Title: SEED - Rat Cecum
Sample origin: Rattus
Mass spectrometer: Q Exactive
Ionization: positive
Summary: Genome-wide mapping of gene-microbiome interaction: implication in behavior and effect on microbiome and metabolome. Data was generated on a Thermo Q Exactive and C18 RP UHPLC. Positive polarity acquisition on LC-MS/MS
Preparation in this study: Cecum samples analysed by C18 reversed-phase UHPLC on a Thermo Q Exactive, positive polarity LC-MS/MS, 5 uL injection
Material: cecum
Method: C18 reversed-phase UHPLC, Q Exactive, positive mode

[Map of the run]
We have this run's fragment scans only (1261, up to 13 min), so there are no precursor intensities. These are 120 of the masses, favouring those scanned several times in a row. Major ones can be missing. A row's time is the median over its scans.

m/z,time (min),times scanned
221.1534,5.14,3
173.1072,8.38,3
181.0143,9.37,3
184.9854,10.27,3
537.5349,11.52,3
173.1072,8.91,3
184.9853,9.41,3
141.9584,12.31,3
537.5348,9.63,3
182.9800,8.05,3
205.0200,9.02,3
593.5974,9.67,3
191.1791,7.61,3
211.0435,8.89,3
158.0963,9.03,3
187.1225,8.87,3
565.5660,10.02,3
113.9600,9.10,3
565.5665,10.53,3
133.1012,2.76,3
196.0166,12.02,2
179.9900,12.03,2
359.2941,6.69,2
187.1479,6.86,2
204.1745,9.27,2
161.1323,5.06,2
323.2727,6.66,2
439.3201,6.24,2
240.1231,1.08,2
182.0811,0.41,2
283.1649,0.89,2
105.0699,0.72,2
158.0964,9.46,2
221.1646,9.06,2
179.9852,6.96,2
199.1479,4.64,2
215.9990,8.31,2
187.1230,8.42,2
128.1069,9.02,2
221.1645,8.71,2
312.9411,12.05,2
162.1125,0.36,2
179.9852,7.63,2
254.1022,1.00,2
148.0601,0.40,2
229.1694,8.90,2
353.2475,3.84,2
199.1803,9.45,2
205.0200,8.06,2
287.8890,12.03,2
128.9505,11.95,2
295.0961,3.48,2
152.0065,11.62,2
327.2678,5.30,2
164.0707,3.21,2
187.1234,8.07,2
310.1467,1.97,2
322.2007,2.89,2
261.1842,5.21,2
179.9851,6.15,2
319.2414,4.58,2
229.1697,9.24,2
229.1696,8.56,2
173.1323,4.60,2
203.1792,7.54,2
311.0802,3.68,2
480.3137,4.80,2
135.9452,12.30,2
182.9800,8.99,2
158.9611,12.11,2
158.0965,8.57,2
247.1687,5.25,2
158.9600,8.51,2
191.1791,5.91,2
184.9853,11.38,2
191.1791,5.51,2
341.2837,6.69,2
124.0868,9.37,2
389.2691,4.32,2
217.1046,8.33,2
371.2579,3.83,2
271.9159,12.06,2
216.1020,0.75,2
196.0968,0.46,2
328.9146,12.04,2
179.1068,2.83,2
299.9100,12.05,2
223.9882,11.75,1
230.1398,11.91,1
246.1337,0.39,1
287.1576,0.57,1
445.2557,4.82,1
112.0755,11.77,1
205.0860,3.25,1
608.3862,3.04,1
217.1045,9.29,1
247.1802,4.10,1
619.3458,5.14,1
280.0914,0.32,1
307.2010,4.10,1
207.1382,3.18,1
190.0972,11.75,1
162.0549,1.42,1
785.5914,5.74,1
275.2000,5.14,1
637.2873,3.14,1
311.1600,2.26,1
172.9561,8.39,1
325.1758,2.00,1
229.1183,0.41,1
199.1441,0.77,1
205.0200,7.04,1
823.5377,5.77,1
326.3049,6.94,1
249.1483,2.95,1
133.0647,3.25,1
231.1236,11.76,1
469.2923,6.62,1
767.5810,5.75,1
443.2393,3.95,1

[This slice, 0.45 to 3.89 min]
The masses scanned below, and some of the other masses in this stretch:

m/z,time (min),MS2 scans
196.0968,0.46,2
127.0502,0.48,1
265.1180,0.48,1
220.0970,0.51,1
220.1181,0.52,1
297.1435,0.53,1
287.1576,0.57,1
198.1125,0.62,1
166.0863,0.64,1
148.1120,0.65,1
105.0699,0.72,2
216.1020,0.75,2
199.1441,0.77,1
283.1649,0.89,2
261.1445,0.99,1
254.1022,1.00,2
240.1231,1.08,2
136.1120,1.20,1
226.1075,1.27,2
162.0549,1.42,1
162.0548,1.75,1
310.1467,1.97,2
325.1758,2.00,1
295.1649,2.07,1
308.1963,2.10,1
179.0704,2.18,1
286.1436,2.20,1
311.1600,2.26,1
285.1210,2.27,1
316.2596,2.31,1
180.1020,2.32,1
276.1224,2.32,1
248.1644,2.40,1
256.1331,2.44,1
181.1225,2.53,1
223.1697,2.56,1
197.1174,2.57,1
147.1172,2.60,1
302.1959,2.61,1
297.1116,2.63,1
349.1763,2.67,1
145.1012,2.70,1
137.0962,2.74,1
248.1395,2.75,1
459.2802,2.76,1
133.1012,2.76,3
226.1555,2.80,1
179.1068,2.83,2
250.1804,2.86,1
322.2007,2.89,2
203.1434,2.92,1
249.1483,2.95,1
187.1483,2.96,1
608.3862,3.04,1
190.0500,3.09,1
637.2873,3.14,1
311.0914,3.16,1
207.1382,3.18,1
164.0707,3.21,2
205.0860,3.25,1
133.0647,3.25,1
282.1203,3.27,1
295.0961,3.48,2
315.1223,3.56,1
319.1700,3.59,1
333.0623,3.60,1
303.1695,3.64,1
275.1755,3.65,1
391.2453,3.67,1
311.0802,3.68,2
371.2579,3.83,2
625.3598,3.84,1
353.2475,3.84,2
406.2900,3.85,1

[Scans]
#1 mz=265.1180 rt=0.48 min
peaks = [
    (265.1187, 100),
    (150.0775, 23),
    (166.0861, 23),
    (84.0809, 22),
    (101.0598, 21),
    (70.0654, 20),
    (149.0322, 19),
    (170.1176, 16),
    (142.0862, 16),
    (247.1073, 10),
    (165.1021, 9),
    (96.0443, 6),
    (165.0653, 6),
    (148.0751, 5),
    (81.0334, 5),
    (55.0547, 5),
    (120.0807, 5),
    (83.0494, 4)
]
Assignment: Composition C13H17N2O4+; not identified further. Estimated probability 0.99.
Peak assignments: m/z 55.0547 C4H7+; m/z 70.0654 C4H8N+; m/z 81.0334 C5H5O+; m/z 83.0494 C5H7O+; m/z 84.0809 C5H10N+; m/z 96.0443 C5H6NO+; m/z 101.0598 C5H9O2+; m/z 120.0807 C8H10N+; m/z 142.0862 C7H12NO2+; m/z 148.0751 C9H10NO+; m/z 165.0653 C8H9N2O2+; m/z 165.1021 C9H13N2O+; m/z 166.0861 C9H12NO2+ (loss of C4H5NO2); m/z 247.1073 C13H15N2O3+ (loss of H2O); m/z 265.1187 C13H17N2O4+ (precursor)

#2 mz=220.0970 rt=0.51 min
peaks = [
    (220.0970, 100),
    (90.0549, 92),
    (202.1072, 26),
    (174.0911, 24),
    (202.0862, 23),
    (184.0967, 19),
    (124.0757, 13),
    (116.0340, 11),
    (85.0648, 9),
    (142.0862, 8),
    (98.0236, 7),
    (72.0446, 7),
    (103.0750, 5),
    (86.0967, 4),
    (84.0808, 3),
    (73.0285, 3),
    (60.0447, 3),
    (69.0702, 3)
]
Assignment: Ion formula probably C12H14NO3+. Estimated probability 0.71.
Peak assignments: m/z 72.0446 C3H6NO+; m/z 85.0648 C5H9O+; m/z 90.0549 C3H8NO2+; m/z 98.0236 C4H4NO2+; m/z 116.0340 C4H6NO3+; m/z 124.0757 C7H10NO+ (loss of C5H4O2); m/z 174.0911 C11H12NO+ (loss of CH2O2); m/z 202.0862 C12H12NO2+ (loss of H2O); m/z 220.0970 C12H14NO3+ (precursor)

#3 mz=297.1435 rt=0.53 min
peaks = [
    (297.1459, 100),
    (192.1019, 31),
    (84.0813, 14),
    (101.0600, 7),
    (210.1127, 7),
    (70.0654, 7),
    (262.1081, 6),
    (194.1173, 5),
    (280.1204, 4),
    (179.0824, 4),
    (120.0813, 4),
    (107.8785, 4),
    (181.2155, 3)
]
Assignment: Ion formula probably C14H21N2O5+. Estimated probability 0.65.
Peak assignments: m/z 70.0654 C4H8N+; m/z 84.0813 C5H10N+; m/z 101.0600 C5H9O2+; m/z 120.0813 C8H10N+; m/z 192.1019 C11H14NO2+; m/z 194.1173 C11H16NO2+; m/z 210.1127 C11H16NO3+ (loss of C3H5NO2); m/z 262.1081 C14H16NO4+ (loss of H2O + NH3); m/z 297.1459 C14H21N2O5+ (precursor)

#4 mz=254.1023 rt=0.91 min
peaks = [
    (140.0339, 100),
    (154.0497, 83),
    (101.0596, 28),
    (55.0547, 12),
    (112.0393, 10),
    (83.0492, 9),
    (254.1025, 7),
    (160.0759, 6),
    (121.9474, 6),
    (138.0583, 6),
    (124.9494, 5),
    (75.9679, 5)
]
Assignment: Composition C12H16NO5+; not identified further. Estimated probability 0.99. Class: Pyridines and derivatives.
Peak assignments: m/z 55.0547 C4H7+; m/z 83.0492 C5H7O+; m/z 101.0596 C5H9O2+; m/z 112.0393 C5H6NO2+; m/z 140.0339 C6H6NO3+; m/z 154.0497 C7H8NO3+; m/z 160.0759 C10H10NO+ (loss of C2H6O4); m/z 254.1025 C12H16NO5+ (precursor)

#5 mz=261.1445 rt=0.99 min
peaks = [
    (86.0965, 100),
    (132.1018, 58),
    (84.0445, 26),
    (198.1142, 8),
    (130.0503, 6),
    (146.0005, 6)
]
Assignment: Neutral formula C11H20N2O5 ([M+H]+); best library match gamma-Glutamylleucine, SMILES CC(C)CC(NC(=O)CCC(N)C(=O)O)C(=O)O. Isomers are not excluded.
Peak assignments: m/z 84.0445 C4H6NO+; m/z 86.0965 C5H12N+; m/z 130.0503 C5H8NO3+; m/z 132.1018 C6H14NO2+

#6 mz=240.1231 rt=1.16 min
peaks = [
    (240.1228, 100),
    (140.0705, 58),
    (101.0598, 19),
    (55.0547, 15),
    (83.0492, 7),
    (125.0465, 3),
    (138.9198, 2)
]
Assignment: Composition C12H18NO4+; not identified further. Estimated probability 0.99.
Chance of each structure for C12H17NO4 [M+H]+: CCc1c(O)c(=O)ccn1CCCCC(=O)O (in silico) 0.17; none of these 0.83
Peak assignments: m/z 55.0547 C4H7+; m/z 83.0492 C5H7O+; m/z 101.0598 C5H9O2+; m/z 140.0705 C7H10NO2+; m/z 240.1228 C12H18NO4+ (precursor)

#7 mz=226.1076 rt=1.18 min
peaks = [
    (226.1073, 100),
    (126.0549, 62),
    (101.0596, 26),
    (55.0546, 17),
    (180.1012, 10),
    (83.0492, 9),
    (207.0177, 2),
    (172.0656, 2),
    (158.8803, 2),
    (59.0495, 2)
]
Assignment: Likely formula C11H15NO4 ([M+H]+, ion C11H16NO4+). Estimated probability 0.93.
Chance of each structure for C11H15NO4 [M+H]+: 5-(3-hydroxy-2-methyl-4-oxo-1-pyridinyl)pentanoic acid, Cc1c(O)c(=O)ccn1CCCCC(=O)O 0.17; Cc1cc(O)cc(=O)n1CCCCC(=O)O (in silico) 0.06; none of these 0.77
Peak assignments: m/z 55.0546 C4H7+; m/z 83.0492 C5H7O+; m/z 101.0596 C5H9O2+; m/z 126.0549 C6H8NO2+; m/z 180.1012 C10H14NO2+ (loss of CH2O2); m/z 226.1073 C11H16NO4+ (precursor)

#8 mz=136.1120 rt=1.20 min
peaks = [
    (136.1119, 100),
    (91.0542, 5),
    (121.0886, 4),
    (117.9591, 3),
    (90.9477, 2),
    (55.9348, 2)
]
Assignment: Composition C9H14N+; not identified further. Estimated probability 0.97.
Peak assignments: m/z 91.0542 C7H7+ (loss of C2H7N); m/z 121.0886 C8H11N+•; m/z 136.1119 C9H14N+ (precursor)

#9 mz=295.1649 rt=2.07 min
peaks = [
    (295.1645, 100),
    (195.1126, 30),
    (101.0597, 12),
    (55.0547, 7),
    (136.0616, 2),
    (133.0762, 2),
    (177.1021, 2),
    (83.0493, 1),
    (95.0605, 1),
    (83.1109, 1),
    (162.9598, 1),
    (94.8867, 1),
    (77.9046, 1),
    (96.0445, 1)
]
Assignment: Composition C15H23N2O4+; not identified further. Estimated probability 1.00.
Peak assignments: m/z 55.0547 C4H7+; m/z 83.0493 C5H7O+; m/z 95.0605 C5H7N2+; m/z 101.0597 C5H9O2+; m/z 133.0762 C8H9N2+; m/z 177.1021 C10H13N2O+; m/z 195.1126 C10H15N2O2+; m/z 295.1645 C15H23N2O4+ (precursor)

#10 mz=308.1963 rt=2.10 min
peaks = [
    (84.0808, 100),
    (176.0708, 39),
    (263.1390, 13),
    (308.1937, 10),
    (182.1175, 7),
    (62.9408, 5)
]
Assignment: Composition C16H26N3O3+; not identified further. Estimated probability 0.98.
Peak assignments: m/z 84.0808 C5H10N+; m/z 176.0708 C10H10NO2+; m/z 182.1175 C10H16NO2+; m/z 263.1390 C14H19N2O3+ (loss of C2H7N); m/z 308.1937 C16H26N3O3+ (precursor)

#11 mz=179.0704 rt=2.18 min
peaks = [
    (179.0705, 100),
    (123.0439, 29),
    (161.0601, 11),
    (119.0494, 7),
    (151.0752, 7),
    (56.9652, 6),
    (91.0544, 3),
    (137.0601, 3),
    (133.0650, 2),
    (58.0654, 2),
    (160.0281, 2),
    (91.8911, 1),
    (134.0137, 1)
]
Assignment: Likely formula C10H10O3 ([M+H]+, ion C10H11O3+). Estimated probability 0.94.
Chance of each structure for C10H10O3 [M+H]+: 5,6-dihydroxy-2-methyl-2,3-dihydroinden-1-one, CC1Cc2cc(O)c(O)cc2C1=O 0.18; 3-(3,4-dihydroxyphenyl)-2-methylprop-2-enal, CC(C=O)=Cc1ccc(O)c(O)c1 0.04; 6,7-dihydroxy-3,4-dihydro-2H-naphthalen-1-one, O=C1CCCc2cc(O)c(O)cc21 0.03; none of these 0.75
Peak assignments: m/z 91.0544 C7H7+ (loss of C3H4O3); m/z 119.0494 C8H7O+ (loss of C2H4O2); m/z 123.0439 C7H7O2+ (loss of C3H4O); m/z 133.0650 C9H9O+ (loss of CH2O2); m/z 137.0601 C8H9O2+ (loss of C2H2O); m/z 151.0752 C9H11O2+ (loss of CO); m/z 161.0601 C10H9O2+ (loss of H2O); m/z 179.0705 C10H11O3+ (precursor)

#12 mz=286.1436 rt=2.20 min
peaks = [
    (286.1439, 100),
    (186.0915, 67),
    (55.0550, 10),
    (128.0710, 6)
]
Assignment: Composition C17H20NO3+; not identified further. Estimated probability 0.99.
Peak assignments: m/z 55.0550 C4H7+; m/z 128.0710 C6H10NO2+; m/z 186.0915 C12H12NO+; m/z 286.1439 C17H20NO3+ (precursor)

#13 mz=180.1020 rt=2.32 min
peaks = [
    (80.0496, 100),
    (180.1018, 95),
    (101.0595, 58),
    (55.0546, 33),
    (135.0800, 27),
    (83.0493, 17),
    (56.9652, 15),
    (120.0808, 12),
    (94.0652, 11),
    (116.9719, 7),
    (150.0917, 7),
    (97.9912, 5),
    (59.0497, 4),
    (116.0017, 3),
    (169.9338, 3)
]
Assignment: Composition C10H14NO2+; not identified further. Estimated probability 1.00.
Chance of each structure for C10H14NO2 [M]+: carboxybutylpyridinium, O=C(O)CCCC[n+]1ccccc1 0.29; none of these 0.71
Peak assignments: m/z 55.0546 C4H7+; m/z 80.0496 C5H6N+; m/z 83.0493 C5H7O+ (loss of C5H7NO); m/z 94.0652 C6H8N+ (loss of C4H6O2); m/z 101.0595 C5H9O2+ (loss of C5H5N); m/z 120.0808 C8H10N+ (loss of C2H4O2); m/z 135.0800 C9H11O+ (loss of CH3NO); m/z 150.0917 C9H12NO+ (loss of CH2O); m/z 180.1018 C10H14NO2+ (precursor)

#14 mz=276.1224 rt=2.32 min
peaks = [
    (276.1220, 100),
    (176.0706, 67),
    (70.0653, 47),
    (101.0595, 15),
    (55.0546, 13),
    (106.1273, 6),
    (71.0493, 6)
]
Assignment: Composition C15H18NO4+; not identified further. Estimated probability 0.99.
Peak assignments: m/z 55.0546 C4H7+; m/z 70.0653 C4H8N+; m/z 71.0493 C4H7O+; m/z 101.0595 C5H9O2+; m/z 176.0706 C10H10NO2+; m/z 276.1220 C15H18NO4+ (precursor)

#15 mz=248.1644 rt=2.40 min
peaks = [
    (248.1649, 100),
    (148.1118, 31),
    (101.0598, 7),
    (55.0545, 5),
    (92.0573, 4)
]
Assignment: Composition C15H22NO2+; not identified further. Estimated probability 0.99.
Peak assignments: m/z 55.0545 C4H7+; m/z 101.0598 C5H9O2+; m/z 148.1118 C10H14N+; m/z 248.1649 C15H22NO2+ (precursor)

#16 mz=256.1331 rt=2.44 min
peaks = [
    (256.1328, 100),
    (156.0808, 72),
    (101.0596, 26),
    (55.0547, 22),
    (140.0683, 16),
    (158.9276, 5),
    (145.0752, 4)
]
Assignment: Likely formula C16H18NO2 ([M]+, ion C16H18NO2+). Estimated probability 0.95.
Chance of each structure for C16H18NO2 [M]+: O=C(O)CCCC[n+]1ccc(-c2ccccc2)cc1 (in silico) 0.18; O=C(O)CCCC[n+]1cccc(-c2ccccc2)c1 (in silico) 0.03; none of these 0.79
Peak assignments: m/z 55.0547 C4H7+; m/z 101.0596 C5H9O2+; m/z 156.0808 C11H10N+; m/z 256.1328 C16H18NO2+ (precursor)

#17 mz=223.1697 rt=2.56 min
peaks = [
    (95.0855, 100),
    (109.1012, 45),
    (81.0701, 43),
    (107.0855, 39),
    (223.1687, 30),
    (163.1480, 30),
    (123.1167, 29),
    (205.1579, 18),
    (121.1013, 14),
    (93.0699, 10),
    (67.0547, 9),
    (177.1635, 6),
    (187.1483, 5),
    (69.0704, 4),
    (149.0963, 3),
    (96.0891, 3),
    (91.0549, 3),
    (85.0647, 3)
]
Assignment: Composition C14H23O2+; not identified further. Estimated probability 1.00.
Peak assignments: m/z 67.0547 C5H7+; m/z 69.0704 C5H9+; m/z 81.0701 C6H9+; m/z 93.0699 C7H9+; m/z 95.0855 C7H11+; m/z 107.0855 C8H11+; m/z 109.1012 C8H13+; m/z 121.1013 C9H13+; m/z 123.1167 C9H15+; m/z 163.1480 C12H19+ (loss of C2H4O2); m/z 177.1635 C13H21+ (loss of CH2O2); m/z 187.1483 C14H19+ (loss of 2 H2O); m/z 205.1579 C14H21O+ (loss of H2O); m/z 223.1687 C14H23O2+ (precursor)

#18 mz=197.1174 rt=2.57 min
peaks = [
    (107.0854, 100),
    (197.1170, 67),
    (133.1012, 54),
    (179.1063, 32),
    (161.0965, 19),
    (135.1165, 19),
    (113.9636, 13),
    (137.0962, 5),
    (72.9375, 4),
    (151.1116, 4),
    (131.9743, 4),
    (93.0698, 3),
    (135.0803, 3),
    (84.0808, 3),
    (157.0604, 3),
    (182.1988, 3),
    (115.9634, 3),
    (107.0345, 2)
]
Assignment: Tentative: Loliolide (C11H16O3, [M+H]+), C1C(O)CC2(C)OC(=O)C=C2C1(C)C, or a close isomer.
Peak assignments: m/z 93.0698 C7H9+; m/z 107.0854 C8H11+ (loss of C3H6O3); m/z 133.1012 C10H13+ (loss of CH2O2 + H2O); m/z 135.0803 C9H11O+ (loss of C2H6O2); m/z 135.1165 C10H15+ (loss of CH2O3); m/z 137.0962 C9H13O+ (loss of C2H4O2); m/z 151.1116 C10H15O+ (loss of CH2O2); m/z 161.0965 C11H13O+ (loss of 2 H2O); m/z 179.1063 C11H15O2+ (loss of H2O); m/z 197.1170 C11H17O3+ (precursor)

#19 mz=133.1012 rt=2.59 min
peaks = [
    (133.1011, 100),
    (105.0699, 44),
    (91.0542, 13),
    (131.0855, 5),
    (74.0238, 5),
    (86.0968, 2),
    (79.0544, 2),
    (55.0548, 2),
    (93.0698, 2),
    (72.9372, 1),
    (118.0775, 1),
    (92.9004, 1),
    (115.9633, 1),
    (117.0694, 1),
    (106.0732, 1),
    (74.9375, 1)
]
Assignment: Composition C10H13+; not identified further. Estimated probability 1.00.
Peak assignments: m/z 91.0542 C7H7+ (loss of C3H6); m/z 105.0699 C8H9+ (loss of C2H4); m/z 133.1011 C10H13+ (precursor)

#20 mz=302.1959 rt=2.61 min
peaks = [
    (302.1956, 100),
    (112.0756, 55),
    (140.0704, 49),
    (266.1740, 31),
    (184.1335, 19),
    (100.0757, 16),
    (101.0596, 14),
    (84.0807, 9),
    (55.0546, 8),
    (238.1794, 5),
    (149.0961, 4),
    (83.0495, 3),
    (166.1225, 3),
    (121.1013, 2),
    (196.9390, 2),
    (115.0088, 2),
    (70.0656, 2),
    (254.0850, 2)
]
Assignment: Likely formula C15H27NO5 ([M+H]+, ion C15H28NO5+). Estimated probability 0.93. Class: Fatty Acyls.
Peak assignments: m/z 55.0546 C4H7+; m/z 83.0495 C5H7O+; m/z 84.0807 C5H10N+; m/z 100.0757 C5H10NO+; m/z 101.0596 C5H9O2+; m/z 112.0756 C6H10NO+; m/z 121.1013 C9H13+; m/z 140.0704 C7H10NO2+; m/z 149.0961 C10H13O+; m/z 166.1225 C10H16NO+; m/z 184.1335 C10H18NO2+; m/z 238.1794 C14H24NO2+ (loss of CH2O2 + H2O); m/z 266.1740 C15H24NO3+ (loss of 2 H2O); m/z 302.1956 C15H28NO5+ (precursor)

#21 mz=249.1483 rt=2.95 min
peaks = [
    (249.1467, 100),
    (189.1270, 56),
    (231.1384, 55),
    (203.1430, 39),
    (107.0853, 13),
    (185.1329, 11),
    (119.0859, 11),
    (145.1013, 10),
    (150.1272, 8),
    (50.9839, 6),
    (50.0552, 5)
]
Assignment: Formula C15H20O3, ion [M+H]+. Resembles Terrecyclic Acid (C1CC(C(=O)O)C23CC(C)(C)C1C2CC(=O)C3=C) but not peak for peak; possibly an isomer. The spectrum does not separate it from Pterosin A (Cc1cc2c(c(C)c1CCO)C(=O)C(C)(CO)C2).
Peak assignments: m/z 107.0853 C8H11+; m/z 119.0859 C9H11+; m/z 145.1013 C11H13+; m/z 185.1329 C14H17+ (loss of CH2O2 + H2O); m/z 189.1270 C13H17O+ (loss of C2H4O2); m/z 203.1430 C14H19O+ (loss of CH2O2); m/z 231.1384 C15H19O2+ (loss of H2O); m/z 249.1467 C15H21O3+ (precursor)

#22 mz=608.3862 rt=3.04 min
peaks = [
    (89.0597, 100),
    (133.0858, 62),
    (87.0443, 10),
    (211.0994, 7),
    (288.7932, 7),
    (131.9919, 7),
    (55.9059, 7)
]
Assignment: C26H54O14, seen as [M+NH4]+; assigned to HO-PEG13-OH, OCCOCCOCCOCCOCCOCCOCCOCCOCCOCCOCCOCCOCCO. Estimated probability 0.95.
Chance of each structure for C26H54O14 [M+NH4]+: HO-PEG13-OH, OCCOCCOCCOCCOCCOCCOCCOCCOCCOCCOCCOCCOCCO 0.95; none of these 0.05
Peak assignments: m/z 87.0443 C4H7O2+; m/z 89.0597 C4H9O2+ from *CCOCCO; m/z 133.0858 C6H13O3+ from *CCOCCOCCO

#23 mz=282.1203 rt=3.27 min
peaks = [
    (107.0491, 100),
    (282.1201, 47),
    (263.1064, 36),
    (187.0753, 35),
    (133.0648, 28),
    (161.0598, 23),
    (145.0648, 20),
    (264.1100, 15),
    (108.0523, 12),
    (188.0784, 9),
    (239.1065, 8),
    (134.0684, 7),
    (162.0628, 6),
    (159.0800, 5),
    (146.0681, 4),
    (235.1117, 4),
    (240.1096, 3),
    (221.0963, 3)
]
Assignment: Likely formula C18H16O3 ([M+H]+, ion C18H17O3+). The selected precursor is its M+1 isotope peak. Estimated probability 0.74.

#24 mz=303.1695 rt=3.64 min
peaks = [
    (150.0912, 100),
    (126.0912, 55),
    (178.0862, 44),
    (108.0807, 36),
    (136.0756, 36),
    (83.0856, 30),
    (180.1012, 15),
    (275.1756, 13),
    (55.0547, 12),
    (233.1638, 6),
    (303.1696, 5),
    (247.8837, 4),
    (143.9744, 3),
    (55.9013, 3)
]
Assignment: Composition C17H23N2O3+; not identified further. Estimated probability 0.99.
Peak assignments: m/z 55.0547 C4H7+; m/z 83.0856 C6H11+; m/z 108.0807 C7H10N+; m/z 126.0912 C7H12NO+; m/z 136.0756 C8H10NO+; m/z 150.0912 C9H12NO+; m/z 178.0862 C10H12NO2+; m/z 180.1012 C10H14NO2+; m/z 233.1638 C14H21N2O+ (loss of C3H2O2); m/z 275.1756 C16H23N2O2+ (loss of CO); m/z 303.1696 C17H23N2O3+ (precursor)

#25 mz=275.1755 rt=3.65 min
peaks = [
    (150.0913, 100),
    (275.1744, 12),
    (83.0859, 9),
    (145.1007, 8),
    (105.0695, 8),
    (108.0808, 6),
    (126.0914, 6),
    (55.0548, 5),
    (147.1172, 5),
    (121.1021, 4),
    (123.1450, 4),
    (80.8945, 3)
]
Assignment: Likely formula C16H22N2O2 ([M+H]+, ion C16H23N2O2+). Estimated probability 0.71.
Peak assignments: m/z 55.0548 C4H7+; m/z 83.0859 C6H11+; m/z 105.0695 C8H9+; m/z 108.0808 C7H10N+; m/z 126.0914 C7H12NO+; m/z 145.1007 C11H13+; m/z 147.1172 C11H15+; m/z 150.0913 C9H12NO+; m/z 275.1744 C16H23N2O2+ (precursor)

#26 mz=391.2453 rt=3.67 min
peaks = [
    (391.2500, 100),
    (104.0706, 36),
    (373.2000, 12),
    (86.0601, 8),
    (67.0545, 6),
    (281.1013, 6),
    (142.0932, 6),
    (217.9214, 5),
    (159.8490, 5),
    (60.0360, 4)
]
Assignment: Low-mass fragments fit 104.0706 C4H10NO2+, 86.0601 C4H8NO+, 67.0545 C5H7+. Formula: undetermined. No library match.

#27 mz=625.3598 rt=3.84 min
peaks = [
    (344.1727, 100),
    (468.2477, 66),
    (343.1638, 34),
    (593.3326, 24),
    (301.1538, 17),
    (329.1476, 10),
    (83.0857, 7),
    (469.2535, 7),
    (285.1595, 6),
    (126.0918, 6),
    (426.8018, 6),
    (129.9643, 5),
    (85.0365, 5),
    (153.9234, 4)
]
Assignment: Likely formula C34H48N4O7 ([M+H]+, ion C34H49N4O7+). Estimated probability 0.97. Class: Tetrapyrroles and derivatives.
Peak assignments: m/z 83.0857 C6H11+; m/z 126.0918 C7H12NO+; m/z 285.1595 C17H21N2O2+; m/z 301.1538 C17H21N2O3+; m/z 343.1638 C19H23N2O4+; m/z 344.1727 C19H24N2O4+•; m/z 468.2477 C26H34N3O5+; m/z 593.3326 C33H45N4O6+ (loss of CH4O)

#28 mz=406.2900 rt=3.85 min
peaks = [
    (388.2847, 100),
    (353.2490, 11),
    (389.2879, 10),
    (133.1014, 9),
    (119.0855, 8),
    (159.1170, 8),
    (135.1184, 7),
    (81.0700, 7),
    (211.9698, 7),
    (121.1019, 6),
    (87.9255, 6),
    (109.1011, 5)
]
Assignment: Low-mass fragments fit 159.1170 C12H15+, 133.1014 C10H13+, 119.0855 C9H11+, 109.1011 C8H13+, 81.0700 C6H9+. Formula: undetermined. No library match.

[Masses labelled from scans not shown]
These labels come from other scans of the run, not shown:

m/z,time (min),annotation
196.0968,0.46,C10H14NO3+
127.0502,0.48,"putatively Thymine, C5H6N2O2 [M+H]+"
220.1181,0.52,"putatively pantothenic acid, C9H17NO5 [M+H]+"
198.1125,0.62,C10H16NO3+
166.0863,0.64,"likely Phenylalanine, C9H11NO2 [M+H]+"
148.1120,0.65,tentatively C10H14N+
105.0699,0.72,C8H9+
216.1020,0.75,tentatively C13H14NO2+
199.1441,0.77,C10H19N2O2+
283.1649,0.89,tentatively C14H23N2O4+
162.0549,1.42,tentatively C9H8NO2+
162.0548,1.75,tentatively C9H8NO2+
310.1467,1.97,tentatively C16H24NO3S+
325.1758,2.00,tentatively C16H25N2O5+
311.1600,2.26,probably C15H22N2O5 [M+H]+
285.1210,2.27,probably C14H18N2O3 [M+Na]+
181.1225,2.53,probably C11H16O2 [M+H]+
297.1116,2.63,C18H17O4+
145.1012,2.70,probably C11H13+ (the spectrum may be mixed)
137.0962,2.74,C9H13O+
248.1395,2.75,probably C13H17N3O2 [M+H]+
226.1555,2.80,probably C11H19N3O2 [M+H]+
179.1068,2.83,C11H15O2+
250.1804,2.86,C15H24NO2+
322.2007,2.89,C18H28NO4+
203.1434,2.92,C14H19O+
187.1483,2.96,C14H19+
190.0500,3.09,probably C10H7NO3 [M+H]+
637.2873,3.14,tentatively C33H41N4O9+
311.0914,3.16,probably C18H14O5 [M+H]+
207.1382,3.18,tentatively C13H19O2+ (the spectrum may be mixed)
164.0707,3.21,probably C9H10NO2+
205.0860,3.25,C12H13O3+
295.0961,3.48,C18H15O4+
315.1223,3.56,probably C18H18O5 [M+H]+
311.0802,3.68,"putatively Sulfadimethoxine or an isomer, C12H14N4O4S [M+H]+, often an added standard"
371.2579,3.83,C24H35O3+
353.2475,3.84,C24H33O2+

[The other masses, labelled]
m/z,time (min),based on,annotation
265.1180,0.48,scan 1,C13H17N2O4+
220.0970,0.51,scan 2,tentatively C12H14NO3+
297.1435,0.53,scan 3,tentatively C14H21N2O5+
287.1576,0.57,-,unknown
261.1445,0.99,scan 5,"putatively gamma-Glutamylleucine or an isomer, C11H20N2O5 [M+H]+"
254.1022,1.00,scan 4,C12H16NO5+
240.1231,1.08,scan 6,C12H18NO4+
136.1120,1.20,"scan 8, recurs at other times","C9H14N+ (perhaps background, or a peak's tail)"
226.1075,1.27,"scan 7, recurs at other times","probably C11H15NO4 [M+H]+ (perhaps background, or a peak's tail)"
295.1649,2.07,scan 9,C15H23N2O4+
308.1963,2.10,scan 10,C16H26N3O3+
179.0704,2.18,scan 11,probably C10H10O3 [M+H]+
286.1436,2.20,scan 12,C17H20NO3+
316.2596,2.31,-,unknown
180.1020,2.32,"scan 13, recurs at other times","C10H14NO2+ (perhaps background, or a peak's tail)"
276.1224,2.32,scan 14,C15H18NO4+
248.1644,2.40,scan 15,C15H22NO2+
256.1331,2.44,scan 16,probably C16H18NO2 [M]+
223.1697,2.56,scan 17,C14H23O2+
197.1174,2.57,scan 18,"tentatively Loliolide or an isomer, C11H16O3 [M+H]+"
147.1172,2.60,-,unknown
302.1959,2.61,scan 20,probably C15H27NO5 [M+H]+
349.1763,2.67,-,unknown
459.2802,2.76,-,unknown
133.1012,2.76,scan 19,C10H13+
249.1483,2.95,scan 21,"tentatively Terrecyclic Acid or an isomer, C15H20O3 [M+H]+"
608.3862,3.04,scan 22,"HO-PEG13-OH, C26H54O14 [M+NH4]+, usually a lab contaminant"
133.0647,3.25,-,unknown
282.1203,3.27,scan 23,perhaps an isotope peak of C18H17O3+
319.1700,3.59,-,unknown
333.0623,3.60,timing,"probably [M+Na]+ of the molecule that gives 311.0802 (putatively Sulfadimethoxine or an isomer), often an added standard"
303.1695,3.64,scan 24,C17H23N2O3+
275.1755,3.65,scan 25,probably C16H22N2O2 [M+H]+
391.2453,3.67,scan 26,unknown
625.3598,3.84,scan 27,probably C34H48N4O7 [M+H]+
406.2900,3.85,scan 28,unknown

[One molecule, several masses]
- At 3.68 min, 2 masses probably come from one molecule, putatively Sulfadimethoxine or an isomer (C12H14N4O4S), often an added standard: 311.0802 [M+H]+ and 333.0623 [M+Na]+.